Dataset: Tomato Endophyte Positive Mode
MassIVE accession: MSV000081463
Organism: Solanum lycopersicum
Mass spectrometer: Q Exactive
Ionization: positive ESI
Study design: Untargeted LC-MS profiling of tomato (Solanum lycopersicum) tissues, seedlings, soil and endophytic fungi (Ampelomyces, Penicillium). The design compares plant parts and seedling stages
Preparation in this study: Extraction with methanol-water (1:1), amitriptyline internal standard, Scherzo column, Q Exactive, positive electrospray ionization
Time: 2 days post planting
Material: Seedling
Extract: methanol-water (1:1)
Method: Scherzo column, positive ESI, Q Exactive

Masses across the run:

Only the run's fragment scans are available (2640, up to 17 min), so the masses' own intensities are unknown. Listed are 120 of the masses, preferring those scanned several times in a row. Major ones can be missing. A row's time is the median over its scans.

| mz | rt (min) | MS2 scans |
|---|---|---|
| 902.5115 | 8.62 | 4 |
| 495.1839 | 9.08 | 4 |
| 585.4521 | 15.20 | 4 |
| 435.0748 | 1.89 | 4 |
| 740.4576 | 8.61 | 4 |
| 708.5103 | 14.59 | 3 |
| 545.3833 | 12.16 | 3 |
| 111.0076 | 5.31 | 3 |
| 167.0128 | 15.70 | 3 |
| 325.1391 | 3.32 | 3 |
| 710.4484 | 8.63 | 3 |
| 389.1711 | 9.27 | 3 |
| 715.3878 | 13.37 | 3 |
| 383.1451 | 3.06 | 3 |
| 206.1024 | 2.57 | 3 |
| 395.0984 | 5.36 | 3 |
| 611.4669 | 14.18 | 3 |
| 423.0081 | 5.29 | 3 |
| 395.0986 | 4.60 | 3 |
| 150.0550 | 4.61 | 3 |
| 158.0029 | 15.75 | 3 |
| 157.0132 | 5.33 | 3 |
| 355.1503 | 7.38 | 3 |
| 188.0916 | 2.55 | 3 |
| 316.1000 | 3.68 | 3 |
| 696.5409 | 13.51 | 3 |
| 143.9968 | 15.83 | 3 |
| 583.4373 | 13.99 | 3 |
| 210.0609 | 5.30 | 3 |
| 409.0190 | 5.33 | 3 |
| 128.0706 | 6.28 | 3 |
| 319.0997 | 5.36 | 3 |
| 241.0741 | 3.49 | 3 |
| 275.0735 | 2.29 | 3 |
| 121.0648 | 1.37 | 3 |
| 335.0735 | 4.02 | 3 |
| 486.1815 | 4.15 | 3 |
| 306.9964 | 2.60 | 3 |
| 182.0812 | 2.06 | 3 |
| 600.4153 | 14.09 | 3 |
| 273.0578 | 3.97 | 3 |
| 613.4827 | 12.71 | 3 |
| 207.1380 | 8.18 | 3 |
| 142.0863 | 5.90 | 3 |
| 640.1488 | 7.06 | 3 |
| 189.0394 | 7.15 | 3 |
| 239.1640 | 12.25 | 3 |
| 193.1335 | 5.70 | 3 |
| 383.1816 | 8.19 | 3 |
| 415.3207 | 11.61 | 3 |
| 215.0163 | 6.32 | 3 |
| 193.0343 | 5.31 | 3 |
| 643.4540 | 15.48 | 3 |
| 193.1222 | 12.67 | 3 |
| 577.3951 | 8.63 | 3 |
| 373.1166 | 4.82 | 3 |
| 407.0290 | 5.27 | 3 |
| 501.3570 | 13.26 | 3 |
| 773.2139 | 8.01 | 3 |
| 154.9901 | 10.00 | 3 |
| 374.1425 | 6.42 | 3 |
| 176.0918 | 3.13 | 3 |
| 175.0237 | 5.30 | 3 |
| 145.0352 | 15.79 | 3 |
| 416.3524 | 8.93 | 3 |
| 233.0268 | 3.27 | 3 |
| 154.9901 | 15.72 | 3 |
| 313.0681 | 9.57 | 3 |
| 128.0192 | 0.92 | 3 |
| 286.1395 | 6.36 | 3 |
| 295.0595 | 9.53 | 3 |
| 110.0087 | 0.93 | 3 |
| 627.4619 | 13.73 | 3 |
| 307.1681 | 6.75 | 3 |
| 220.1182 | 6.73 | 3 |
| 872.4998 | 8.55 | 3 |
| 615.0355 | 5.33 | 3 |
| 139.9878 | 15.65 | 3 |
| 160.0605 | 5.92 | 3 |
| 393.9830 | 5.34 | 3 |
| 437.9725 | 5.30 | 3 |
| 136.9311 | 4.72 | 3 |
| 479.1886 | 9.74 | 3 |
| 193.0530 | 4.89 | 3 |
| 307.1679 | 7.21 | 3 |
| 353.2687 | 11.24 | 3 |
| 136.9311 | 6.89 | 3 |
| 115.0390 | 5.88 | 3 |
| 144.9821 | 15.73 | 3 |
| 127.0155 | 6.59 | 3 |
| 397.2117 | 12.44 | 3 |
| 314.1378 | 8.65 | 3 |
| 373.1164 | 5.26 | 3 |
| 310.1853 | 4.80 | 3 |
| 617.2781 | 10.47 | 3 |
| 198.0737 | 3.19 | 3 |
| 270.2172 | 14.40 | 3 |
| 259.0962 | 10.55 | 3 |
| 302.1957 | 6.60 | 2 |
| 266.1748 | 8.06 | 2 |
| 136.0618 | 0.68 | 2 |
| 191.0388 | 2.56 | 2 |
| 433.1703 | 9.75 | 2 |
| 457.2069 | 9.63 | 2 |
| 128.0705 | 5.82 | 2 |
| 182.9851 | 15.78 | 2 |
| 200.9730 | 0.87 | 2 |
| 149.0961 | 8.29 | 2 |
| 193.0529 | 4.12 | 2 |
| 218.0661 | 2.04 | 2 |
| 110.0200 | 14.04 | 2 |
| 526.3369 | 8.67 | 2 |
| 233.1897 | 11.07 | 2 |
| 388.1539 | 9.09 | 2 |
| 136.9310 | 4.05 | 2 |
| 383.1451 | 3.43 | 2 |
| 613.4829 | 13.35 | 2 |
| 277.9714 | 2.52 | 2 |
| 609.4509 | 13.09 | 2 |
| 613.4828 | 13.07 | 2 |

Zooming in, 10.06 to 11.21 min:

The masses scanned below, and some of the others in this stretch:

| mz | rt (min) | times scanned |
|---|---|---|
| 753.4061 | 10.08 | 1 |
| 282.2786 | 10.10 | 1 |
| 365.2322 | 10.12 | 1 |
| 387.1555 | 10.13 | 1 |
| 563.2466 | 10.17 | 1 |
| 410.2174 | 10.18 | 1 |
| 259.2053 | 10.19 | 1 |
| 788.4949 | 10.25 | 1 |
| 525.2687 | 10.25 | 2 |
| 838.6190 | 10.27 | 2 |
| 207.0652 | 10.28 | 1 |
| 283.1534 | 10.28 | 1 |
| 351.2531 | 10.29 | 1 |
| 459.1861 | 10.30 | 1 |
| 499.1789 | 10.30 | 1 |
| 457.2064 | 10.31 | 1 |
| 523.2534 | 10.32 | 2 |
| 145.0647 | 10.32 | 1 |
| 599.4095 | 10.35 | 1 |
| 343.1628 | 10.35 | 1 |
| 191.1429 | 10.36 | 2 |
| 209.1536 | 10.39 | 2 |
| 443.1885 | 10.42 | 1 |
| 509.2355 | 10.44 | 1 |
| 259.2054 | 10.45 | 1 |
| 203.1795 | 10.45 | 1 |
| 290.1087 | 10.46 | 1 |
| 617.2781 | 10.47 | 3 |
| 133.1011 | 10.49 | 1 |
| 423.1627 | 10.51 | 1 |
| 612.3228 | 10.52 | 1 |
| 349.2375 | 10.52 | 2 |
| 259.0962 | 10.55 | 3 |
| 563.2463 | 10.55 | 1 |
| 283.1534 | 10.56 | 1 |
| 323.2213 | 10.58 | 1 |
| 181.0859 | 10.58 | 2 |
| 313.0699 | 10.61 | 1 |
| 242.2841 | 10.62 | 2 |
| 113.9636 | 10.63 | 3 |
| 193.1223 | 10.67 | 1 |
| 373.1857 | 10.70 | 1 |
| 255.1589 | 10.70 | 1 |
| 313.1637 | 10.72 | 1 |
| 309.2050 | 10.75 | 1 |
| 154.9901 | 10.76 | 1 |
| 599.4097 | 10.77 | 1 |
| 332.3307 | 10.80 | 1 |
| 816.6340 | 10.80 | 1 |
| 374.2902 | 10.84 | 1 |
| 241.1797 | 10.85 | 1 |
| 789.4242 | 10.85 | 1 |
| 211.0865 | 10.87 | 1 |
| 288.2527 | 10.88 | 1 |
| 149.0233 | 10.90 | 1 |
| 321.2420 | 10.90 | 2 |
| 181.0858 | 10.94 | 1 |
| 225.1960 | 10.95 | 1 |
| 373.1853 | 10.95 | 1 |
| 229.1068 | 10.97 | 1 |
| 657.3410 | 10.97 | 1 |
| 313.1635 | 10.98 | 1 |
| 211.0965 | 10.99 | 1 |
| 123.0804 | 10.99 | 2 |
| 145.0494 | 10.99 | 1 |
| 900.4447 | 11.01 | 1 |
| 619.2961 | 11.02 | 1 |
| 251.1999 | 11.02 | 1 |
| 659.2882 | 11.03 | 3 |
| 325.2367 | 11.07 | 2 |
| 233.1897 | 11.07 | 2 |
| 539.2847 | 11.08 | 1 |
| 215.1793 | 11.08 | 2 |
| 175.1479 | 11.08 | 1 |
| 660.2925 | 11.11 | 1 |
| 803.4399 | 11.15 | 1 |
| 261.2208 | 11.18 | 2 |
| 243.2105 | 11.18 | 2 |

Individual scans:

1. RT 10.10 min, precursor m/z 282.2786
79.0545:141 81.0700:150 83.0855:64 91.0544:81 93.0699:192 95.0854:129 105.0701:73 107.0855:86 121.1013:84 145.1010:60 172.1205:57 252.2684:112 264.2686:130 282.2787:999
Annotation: Composition C18H36NO+; not identified further.
Peak formulas, by exact mass:
- 79.0545 = C6H7+
- 81.0700 = C6H9+
- 83.0855 = C6H11+
- 91.0544 = C7H7+
- 93.0699 = C7H9+
- 95.0854 = C7H11+
- 105.0701 = C8H9+
- 107.0855 = C8H11+
- 121.1013 = C9H13+
- 252.2684 = C17H34N+ (loss of CH2O)
- 264.2686 = C18H34N+ (loss of H2O)
- 282.2787 = precursor

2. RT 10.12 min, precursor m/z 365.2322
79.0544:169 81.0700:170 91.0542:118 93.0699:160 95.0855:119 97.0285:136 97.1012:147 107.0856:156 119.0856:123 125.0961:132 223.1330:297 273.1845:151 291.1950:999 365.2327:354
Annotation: Composition C21H33O5+; not identified further.
Peak formulas, by exact mass:
- 79.0544 = C6H7+
- 81.0700 = C6H9+
- 91.0542 = C7H7+
- 93.0699 = C7H9+
- 95.0855 = C7H11+
- 97.0285 = C5H5O2+
- 97.1012 = C7H13+
- 107.0856 = C8H11+
- 119.0856 = C9H11+
- 125.0961 = C8H13O+
- 223.1330 = C13H19O3+
- 273.1845 = C18H25O2+ (loss of C3H8O3)
- 291.1950 = C18H27O3+ (loss of C3H6O2)
- 365.2327 = precursor

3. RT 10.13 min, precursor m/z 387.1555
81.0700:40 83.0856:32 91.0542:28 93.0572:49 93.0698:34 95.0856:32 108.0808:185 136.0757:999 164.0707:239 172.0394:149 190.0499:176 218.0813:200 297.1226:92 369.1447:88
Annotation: Likely formula C20H22N2O6 ([M+H]+, ion C20H23N2O6+).
Peak formulas, by exact mass:
- 108.0808 = C7H10N+
- 136.0757 = C8H10NO+
- 164.0707 = C9H10NO2+
- 172.0394 = C10H6NO2+
- 190.0499 = C10H8NO3+
- 218.0813 = C12H12NO3+
- 297.1226 = C17H17N2O3+ (loss of C3H6O3)
- 369.1447 = C20H21N2O5+ (loss of H2O)

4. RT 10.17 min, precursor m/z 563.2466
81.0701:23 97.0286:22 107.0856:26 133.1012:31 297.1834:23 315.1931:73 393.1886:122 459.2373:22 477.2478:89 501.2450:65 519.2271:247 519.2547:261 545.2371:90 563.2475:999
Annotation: Likely formula C27H40O11 ([M+Na]+, ion C27H40NaO11+).
Peak formulas, by exact mass:
- 81.0701 = C6H9+
- 97.0286 = C5H5O2+
- 107.0856 = C8H11+
- 133.1012 = C10H13+
- 297.1834 = C18H26NaO2+
- 315.1931 = C18H28NaO3+
- 393.1886 = C19H30NaO7+
- 501.2450 = C26H38NaO8+ (loss of CH2O3)
- 519.2547 = C26H40NaO9+ (loss of CO2)
- 545.2371 = C27H38NaO10+ (loss of H2O)
- 563.2475 = precursor

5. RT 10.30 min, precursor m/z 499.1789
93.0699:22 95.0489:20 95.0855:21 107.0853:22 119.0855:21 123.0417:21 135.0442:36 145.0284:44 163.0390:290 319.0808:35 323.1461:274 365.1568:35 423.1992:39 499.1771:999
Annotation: Ranked ion formulas (unconfirmed): C21H32NaO12+, score 0.21; C27H31O7S+, score 0.11. Mass differences fit C6H8O6 to 323.1461. By mass alone: 119.0855 C9H11+, 107.0853 C8H11+, 95.0855 C7H11+, 95.0489 C6H7O+, 93.0699 C7H9+.

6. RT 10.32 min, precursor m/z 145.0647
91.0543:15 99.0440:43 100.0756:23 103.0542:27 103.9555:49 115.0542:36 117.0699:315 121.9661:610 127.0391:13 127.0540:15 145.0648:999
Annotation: Composition C10H9O+; not identified further.

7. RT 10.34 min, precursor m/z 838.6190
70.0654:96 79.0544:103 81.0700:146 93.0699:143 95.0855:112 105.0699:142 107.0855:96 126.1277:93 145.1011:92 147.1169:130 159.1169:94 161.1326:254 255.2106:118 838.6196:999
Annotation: By mass alone: 161.1326 C12H17+, 159.1169 C12H15+, 147.1169 C11H15+, 145.1011 C11H13+, 126.1277 C8H16N+, 107.0855 C8H11+, 105.0699 C8H9+, 95.0855 C7H11+, 93.0699 C7H9+, 81.0700 C6H9+, 79.0544 C6H7+, 70.0654 C4H8N+. Commonly read as 70.0654 (proline immonium), though other structures fit.

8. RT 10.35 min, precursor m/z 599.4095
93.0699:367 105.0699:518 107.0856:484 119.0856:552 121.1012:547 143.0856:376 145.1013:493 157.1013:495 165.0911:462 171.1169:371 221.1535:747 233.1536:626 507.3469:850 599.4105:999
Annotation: Tentative composition C40H55O4+.
Peak formulas, by exact mass:
- 93.0699 = C7H9+
- 105.0699 = C8H9+
- 107.0856 = C8H11+
- 119.0856 = C9H11+
- 121.1012 = C9H13+
- 143.0856 = C11H11+
- 145.1013 = C11H13+
- 157.1013 = C12H13+
- 165.0911 = C10H13O2+
- 171.1169 = C13H15+
- 221.1535 = C14H21O2+
- 233.1536 = C15H21O2+
- 507.3469 = C33H47O4+ (loss of C7H8)
- 599.4105 = precursor

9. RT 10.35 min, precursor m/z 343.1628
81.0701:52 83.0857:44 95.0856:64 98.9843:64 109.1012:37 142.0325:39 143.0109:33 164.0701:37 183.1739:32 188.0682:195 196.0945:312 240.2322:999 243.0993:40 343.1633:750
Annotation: Likely formula C17H24N2O4 ([M+Na]+, ion C17H24N2NaO4+).

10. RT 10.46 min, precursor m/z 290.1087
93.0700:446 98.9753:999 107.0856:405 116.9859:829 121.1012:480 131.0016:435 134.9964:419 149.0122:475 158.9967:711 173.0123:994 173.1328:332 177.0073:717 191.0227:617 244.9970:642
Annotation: Not annotated.

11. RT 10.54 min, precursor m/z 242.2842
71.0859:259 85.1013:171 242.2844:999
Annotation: Composition C16H36N+; not identified further. Class: Organonitrogen compounds.
Peak formulas, by exact mass:
- 71.0859 = C5H11+
- 85.1013 = C6H13+
- 242.2844 = precursor

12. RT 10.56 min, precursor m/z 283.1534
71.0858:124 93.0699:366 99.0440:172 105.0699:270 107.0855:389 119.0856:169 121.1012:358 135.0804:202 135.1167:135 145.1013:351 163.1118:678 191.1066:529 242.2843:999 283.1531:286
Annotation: Likely formula C15H22O5 ([M+H]+, ion C15H23O5+).
Peak formulas, by exact mass:
- 71.0858 = C5H11+
- 93.0699 = C7H9+
- 99.0440 = C5H7O2+
- 105.0699 = C8H9+
- 107.0855 = C8H11+
- 119.0856 = C9H11+
- 121.1012 = C9H13+
- 135.0804 = C9H11O+
- 135.1167 = C10H15+
- 145.1013 = C11H13+
- 163.1118 = C11H15O+
- 191.1066 = C12H15O2+ (loss of C3H8O3)
- 283.1531 = precursor

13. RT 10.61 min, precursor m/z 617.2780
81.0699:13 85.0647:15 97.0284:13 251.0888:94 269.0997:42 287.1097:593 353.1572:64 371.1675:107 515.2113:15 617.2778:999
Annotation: [M+Na]+ of C27H46O14; a weak lead is CC(C)CC(=O)OC1C(CO)OC(OC2(CO)OC(CO)C(O)C2O)C(OC(=O)CC(C)C)C1OC(=O)CC(C)C or something close to it. Class: Saccharolipids.
Peak formulas, by exact mass:
- 251.0888 = C11H16NaO5+
- 269.0997 = C11H18NaO6+
- 287.1097 = C11H20NaO7+
- 353.1572 = C16H26NaO7+
- 371.1675 = C16H28NaO8+
- 617.2778 = precursor

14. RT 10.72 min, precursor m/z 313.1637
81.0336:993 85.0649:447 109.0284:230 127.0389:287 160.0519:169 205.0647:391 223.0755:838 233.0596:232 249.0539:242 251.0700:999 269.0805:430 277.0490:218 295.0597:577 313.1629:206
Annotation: Tentative composition C16H25O6+. The call may need more than this one scan. Much of the strong signal is not assigned to this ion.

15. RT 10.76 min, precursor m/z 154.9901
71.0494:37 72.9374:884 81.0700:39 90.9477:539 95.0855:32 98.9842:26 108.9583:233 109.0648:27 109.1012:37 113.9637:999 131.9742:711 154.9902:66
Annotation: Reads as inorganic or metal-containing ion.

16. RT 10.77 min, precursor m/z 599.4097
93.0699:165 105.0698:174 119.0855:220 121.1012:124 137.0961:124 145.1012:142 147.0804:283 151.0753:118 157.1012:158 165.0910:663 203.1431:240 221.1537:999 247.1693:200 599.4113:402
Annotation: Tentative composition C40H55O4+.
Peak formulas, by exact mass:
- 93.0699 = C7H9+
- 105.0698 = C8H9+
- 119.0855 = C9H11+
- 121.1012 = C9H13+
- 137.0961 = C9H13O+
- 145.1012 = C11H13+
- 147.0804 = C10H11O+
- 151.0753 = C9H11O2+
- 157.1012 = C12H13+
- 165.0910 = C10H13O2+
- 203.1431 = C14H19O+
- 221.1537 = C14H21O2+
- 247.1693 = C16H23O2+
- 599.4113 = precursor

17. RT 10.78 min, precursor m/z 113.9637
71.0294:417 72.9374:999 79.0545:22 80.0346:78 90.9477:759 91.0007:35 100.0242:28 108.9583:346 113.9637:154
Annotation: Reads as iron adduct ion (FeC2H4NO+).

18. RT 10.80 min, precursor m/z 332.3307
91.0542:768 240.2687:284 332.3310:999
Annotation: [M]+ of C23H42N: Benzyl-dimethyl-tetradecylammonium, CCCCCCCCCCCCCC[N+](C)(C)Cc1ccccc1, or an isomer much like it. Class: Benzene and substituted derivatives.
Peak formulas, by exact mass:
- 91.0542 = C7H7+
- 240.2687 = C16H34N+ (loss of C7H8)
- 332.3310 = precursor

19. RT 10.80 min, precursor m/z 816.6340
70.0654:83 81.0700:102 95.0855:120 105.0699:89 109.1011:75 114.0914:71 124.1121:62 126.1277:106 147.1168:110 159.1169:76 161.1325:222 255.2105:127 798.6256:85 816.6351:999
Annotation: Tentative composition C49H86NO8+.
Peak formulas, by exact mass:
- 70.0654 = C4H8N+
- 81.0700 = C6H9+
- 95.0855 = C7H11+
- 105.0699 = C8H9+
- 109.1011 = C8H13+
- 114.0914 = C6H12NO+
- 124.1121 = C8H14N+
- 126.1277 = C8H16N+
- 147.1168 = C11H15+
- 159.1169 = C12H15+
- 161.1325 = C12H17+
- 255.2105 = C19H27+
- 798.6256 = C49H84NO7+ (loss of H2O)
- 816.6351 = precursor

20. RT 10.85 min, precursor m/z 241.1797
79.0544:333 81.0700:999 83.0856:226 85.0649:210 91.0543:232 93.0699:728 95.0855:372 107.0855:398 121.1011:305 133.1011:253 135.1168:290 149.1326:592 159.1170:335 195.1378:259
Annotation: A weak lead: FA 12:2;O ethyl ester, C14H24O3, [M+H]+.
Peak formulas, by exact mass:
- 79.0544 = C6H7+
- 81.0700 = C6H9+
- 83.0856 = C6H11+
- 85.0649 = C5H9O+
- 91.0543 = C7H7+
- 93.0699 = C7H9+
- 95.0855 = C7H11+
- 107.0855 = C8H11+
- 121.1011 = C9H13+
- 135.1168 = C10H15+
- 149.1326 = C11H17+ (loss of C3H8O3)
- 159.1170 = C12H15+
- 195.1378 = C12H19O2+ (loss of C2H6O)

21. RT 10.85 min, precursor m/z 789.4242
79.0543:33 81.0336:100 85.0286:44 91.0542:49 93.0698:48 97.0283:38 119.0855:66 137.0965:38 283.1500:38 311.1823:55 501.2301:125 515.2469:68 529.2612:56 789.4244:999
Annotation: By mass alone: 137.0965 C9H13O+, 119.0855 C9H11+, 97.0283 C5H5O2+, 93.0698 C7H9+, 91.0542 C7H7+, 85.0286 C4H5O2+, 81.0336 C5H5O+, 79.0543 C6H7+. Commonly read as 91.0542 (benzyl or tropylium), though other structures fit.

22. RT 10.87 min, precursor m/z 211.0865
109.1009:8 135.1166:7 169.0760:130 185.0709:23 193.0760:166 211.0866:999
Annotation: Likely 1-acetyl beta carboline, CC(=O)c1nccc2c1[nH]c1ccccc12 (C13H10N2O, [M+H]+).
Structure candidates for C13H10N2O [M+H]+, most likely first:
- 1-acetyl beta carboline, CC(=O)c1nccc2c1[nH]c1ccccc12: 0.74
- 1-(9H-pyrido[3,4-b]indol-4-yl)ethanone, CC(=O)c1cncc2[nH]c3ccccc3c12: 0.05
- none of these: 0.21
Peak formulas, by exact mass:
- 169.0760 = C11H9N2+ (loss of C2H2O)
- 185.0709 = C11H9N2O+ (loss of C2H2)
- 193.0760 = C13H9N2+ (loss of H2O)
- 211.0866 = precursor

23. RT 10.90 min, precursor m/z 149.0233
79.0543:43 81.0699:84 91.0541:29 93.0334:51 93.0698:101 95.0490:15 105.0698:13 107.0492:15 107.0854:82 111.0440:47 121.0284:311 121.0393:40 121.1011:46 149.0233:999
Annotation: Composition C8H5O3+; not identified further.

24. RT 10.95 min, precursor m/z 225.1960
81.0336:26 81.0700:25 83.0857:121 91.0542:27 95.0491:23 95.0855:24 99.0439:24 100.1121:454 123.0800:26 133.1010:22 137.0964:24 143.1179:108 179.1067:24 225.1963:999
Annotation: Likely Dicyclohexylurea, O=C(NC1CCCCC1)NC1CCCCC1 (C13H24N2O, [M+H]+).
Structure candidates for C13H24N2O [M+H]+, most likely first:
- Dicyclohexylurea, O=C(NC1CCCCC1)NC1CCCCC1: 0.70
- none of these: 0.30
Peak formulas, by exact mass:
- 81.0336 = C5H5O+
- 81.0700 = C6H9+
- 83.0857 = C6H11+ (*C1CCCCC1)
- 91.0542 = C7H7+
- 95.0491 = C6H7O+
- 95.0855 = C7H11+
- 100.1121 = C6H14N+ (*NC1CCCCC1)
- 123.0800 = C8H11O+
- 133.1010 = C10H13+
- 137.0964 = C9H13O+ (loss of C4H12N2)
- 143.1179 = C7H15N2O+ (*NC(=O)NC1CCCCC1)
- 225.1963 = precursor

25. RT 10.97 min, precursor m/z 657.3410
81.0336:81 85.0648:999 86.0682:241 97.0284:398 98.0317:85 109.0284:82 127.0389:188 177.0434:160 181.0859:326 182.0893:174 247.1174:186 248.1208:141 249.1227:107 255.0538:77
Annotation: By mass alone: 127.0389 C6H7O3+, 109.0284 C6H5O2+, 97.0284 C5H5O2+, 85.0648 C5H9O+, 81.0336 C5H5O+.

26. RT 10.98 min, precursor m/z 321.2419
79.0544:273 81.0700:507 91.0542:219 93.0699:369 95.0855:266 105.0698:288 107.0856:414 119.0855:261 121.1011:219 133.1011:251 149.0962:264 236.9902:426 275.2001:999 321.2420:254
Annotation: A weak lead: FA 18:4;O ethyl ester, C20H32O3, [M+H]+.
Peak formulas, by exact mass:
- 79.0544 = C6H7+
- 81.0700 = C6H9+
- 91.0542 = C7H7+
- 93.0699 = C7H9+
- 95.0855 = C7H11+
- 105.0698 = C8H9+
- 107.0856 = C8H11+
- 119.0855 = C9H11+
- 121.1011 = C9H13+
- 133.1011 = C10H13+
- 149.0962 = C10H13O+
- 275.2001 = C18H27O2+ (loss of C2H6O)
- 321.2420 = precursor

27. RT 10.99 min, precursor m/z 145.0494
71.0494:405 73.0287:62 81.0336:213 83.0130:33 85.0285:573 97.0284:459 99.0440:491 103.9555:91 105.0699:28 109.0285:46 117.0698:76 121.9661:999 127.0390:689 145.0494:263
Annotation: Composition C6H9O4+; not identified further.
Peak formulas, by exact mass:
- 71.0494 = C4H7O+ (loss of C2H2O3)
- 73.0287 = C3H5O2+ (loss of C3H4O2)
- 81.0336 = C5H5O+ (loss of CH2O2 + H2O)
- 85.0285 = C4H5O2+ (loss of C2H4O2)
- 97.0284 = C5H5O2+ (loss of CH4O2)
- 99.0440 = C5H7O2+ (loss of CH2O2)
- 109.0285 = C6H5O2+ (loss of 2 H2O)
- 127.0390 = C6H7O3+ (loss of H2O)
- 145.0494 = precursor

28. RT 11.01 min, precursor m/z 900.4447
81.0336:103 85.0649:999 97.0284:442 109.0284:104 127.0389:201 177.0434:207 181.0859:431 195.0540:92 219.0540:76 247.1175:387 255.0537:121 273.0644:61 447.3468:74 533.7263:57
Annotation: By mass alone: 127.0389 C6H7O3+, 109.0284 C6H5O2+, 97.0284 C5H5O2+, 85.0649 C5H9O+, 81.0336 C5H5O+.

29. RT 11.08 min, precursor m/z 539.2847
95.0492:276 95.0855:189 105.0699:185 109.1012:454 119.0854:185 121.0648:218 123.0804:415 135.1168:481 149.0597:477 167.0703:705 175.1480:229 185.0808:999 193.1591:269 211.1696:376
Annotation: Ranked ion formulas (unconfirmed): C28H43O10+, score 0.86. Assuming C28H43O10+: assigned ions: 211.1696 C13H23O2+, 193.1591 C13H21O+, 185.0808 C9H13O4+, 175.1480 C13H19+, 167.0703 C9H11O3+, 149.0597 C9H9O2+, 135.1168 C10H15+, 123.0804 C8H11O+, 121.0648 C8H9O+, 119.0854 C9H11+, 109.1012 C8H13+, 105.0699 C8H9+, 95.0855 C7H11+, 95.0492 C6H7O+.

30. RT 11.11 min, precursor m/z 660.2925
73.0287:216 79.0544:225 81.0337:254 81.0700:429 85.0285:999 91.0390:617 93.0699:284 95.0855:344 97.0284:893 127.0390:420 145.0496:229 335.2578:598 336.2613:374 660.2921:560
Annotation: Likely formula C29H48O15 ([M+Na]+, ion C29H48NaO15+). The selected precursor is its M+1 isotope peak.

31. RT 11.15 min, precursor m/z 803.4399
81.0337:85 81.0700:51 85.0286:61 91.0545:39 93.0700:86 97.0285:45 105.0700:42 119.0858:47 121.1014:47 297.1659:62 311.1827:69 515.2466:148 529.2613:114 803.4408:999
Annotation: By mass alone: 121.1014 C9H13+, 119.0858 C9H11+, 105.0700 C8H9+, 97.0285 C5H5O2+, 93.0700 C7H9+, 91.0545 C7H7+, 85.0286 C4H5O2+, 81.0700 C6H9+, 81.0337 C5H5O+. Commonly read as 91.0545 (benzyl or tropylium), though other structures fit.

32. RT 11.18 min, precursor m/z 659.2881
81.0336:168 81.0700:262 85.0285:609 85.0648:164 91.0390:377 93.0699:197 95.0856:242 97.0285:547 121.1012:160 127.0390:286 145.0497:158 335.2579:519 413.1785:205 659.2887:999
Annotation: Likely formula C29H48O15 ([M+Na]+, ion C29H48NaO15+).
Peak formulas, by exact mass:
- 81.0336 = C5H5O+
- 81.0700 = C6H9+
- 85.0285 = C4H5O2+
- 85.0648 = C5H9O+
- 91.0390 = C3H7O3+
- 93.0699 = C7H9+
- 95.0856 = C7H11+
- 97.0285 = C5H5O2+
- 121.1012 = C9H13+
- 127.0390 = C6H7O3+
- 145.0497 = C6H9O4+
- 335.2579 = C21H35O3+
- 413.1785 = C18H30NaO9+
- 659.2887 = precursor

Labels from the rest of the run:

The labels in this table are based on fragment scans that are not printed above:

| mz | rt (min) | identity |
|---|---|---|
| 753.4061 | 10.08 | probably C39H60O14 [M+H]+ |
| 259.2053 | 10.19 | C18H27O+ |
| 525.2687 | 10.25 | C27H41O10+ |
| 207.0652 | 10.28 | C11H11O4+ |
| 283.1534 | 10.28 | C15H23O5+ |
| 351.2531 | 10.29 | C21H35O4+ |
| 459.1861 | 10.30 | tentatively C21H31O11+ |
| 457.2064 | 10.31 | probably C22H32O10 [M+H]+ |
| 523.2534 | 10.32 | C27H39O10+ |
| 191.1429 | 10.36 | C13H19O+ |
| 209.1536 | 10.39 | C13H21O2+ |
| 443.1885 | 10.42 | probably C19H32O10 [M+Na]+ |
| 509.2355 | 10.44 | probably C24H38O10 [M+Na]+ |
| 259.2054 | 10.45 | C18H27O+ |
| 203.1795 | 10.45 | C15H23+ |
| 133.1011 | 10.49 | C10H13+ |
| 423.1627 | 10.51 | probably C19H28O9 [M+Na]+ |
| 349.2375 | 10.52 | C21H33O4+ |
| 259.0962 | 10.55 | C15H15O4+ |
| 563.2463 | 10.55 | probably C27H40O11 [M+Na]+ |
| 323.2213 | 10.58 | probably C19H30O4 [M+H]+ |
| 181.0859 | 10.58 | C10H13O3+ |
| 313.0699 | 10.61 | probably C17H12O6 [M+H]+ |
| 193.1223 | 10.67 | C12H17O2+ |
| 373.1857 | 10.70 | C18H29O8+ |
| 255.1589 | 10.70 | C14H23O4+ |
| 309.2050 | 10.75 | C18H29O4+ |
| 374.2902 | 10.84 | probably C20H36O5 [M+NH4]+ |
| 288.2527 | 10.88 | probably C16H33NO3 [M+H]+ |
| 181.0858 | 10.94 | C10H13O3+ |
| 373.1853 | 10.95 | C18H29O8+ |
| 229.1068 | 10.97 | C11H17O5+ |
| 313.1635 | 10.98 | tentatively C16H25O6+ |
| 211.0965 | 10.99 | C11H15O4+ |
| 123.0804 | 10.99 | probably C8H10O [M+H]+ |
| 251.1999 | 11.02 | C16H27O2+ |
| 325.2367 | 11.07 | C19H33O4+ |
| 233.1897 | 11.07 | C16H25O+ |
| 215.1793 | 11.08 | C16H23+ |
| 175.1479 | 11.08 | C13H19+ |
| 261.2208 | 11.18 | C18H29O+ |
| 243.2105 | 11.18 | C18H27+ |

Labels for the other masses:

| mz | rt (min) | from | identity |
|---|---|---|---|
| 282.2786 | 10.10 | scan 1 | C18H36NO+ |
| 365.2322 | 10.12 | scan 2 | C21H33O5+ |
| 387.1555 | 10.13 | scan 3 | probably C20H22N2O6 [M+H]+ |
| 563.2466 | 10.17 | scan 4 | probably C27H40O11 [M+Na]+ |
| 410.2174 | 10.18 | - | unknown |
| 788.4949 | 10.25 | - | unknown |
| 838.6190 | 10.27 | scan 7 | unknown |
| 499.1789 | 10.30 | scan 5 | unknown |
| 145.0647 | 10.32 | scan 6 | probably C10H9O+ |
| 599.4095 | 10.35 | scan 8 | tentatively C40H55O4+ |
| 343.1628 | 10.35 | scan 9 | probably C17H24N2O4 [M+Na]+ |
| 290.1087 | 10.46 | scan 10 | unknown |
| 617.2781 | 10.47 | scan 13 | tentatively CC(C)CC(=O)OC1C(CO)OC(OC2(CO)OC(CO)C(O)C2O)C(OC(=O)CC(C)C)C1OC(=O)CC(C)C or an isomer, C27H46O14 [M+Na]+ |
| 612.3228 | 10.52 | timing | probably [M+NH4]+ of the molecule that gives 617.2781 (C27H46O14) |
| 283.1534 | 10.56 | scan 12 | probably C15H22O5 [M+H]+ |
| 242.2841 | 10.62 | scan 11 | C16H36N+ |
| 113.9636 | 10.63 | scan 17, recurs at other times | probably an iron adduct ion (perhaps background, or a peak's tail) |
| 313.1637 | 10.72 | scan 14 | tentatively C16H25O6+ (the spectrum may be mixed) |
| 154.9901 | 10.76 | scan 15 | probably an inorganic or metal-containing ion |
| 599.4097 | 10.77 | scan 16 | tentatively C40H55O4+ |
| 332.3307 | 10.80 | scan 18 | Benzyl-dimethyl-tetradecylammonium or an isomer, C23H42N [M]+, usually a lab contaminant |
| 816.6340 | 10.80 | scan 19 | tentatively C49H86NO8+ |
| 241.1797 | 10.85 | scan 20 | tentatively FA 12:2;O ethyl ester, C14H24O3 [M+H]+ |
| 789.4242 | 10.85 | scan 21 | unknown |
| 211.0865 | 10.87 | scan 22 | likely 1-acetyl beta carboline, C13H10N2O [M+H]+ |
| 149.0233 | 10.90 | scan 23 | probably C8H5O3+ |
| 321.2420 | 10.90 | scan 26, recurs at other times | tentatively FA 18:4;O ethyl ester, C20H32O3 [M+H]+ (perhaps background, or a peak's tail) |
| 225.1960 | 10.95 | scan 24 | likely Dicyclohexylurea, C13H24N2O [M+H]+, usually a lab contaminant |
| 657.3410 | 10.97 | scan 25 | unknown |
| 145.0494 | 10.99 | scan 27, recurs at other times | C6H9O4+ (perhaps background, or a peak's tail) |
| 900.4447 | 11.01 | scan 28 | unknown |
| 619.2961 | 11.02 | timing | probably [M+H-H2O]+ of the molecule that gives 659.2882 (C29H48O15) |
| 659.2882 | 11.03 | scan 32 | probably C29H48O15 [M+Na]+ |
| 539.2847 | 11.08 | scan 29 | unknown |
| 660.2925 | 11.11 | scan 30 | perhaps an isotope peak of C29H48NaO15+ |
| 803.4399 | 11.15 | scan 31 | unknown |

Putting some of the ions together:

- At 10.47 min, 2 masses probably come from one molecule, tentatively CC(C)CC(=O)OC1C(CO)OC(OC2(CO)OC(CO)C(O)C2O)C(OC(=O)CC(C)C)C1OC(=O)CC(C)C or an isomer (C27H46O14): 617.2781 [M+Na]+ and 612.3228 [M+NH4]+.
- At 11.03 min, 2 masses probably come from one molecule, C29H48O15: 659.2882 [M+Na]+ and 619.2961 [M+H-H2O]+.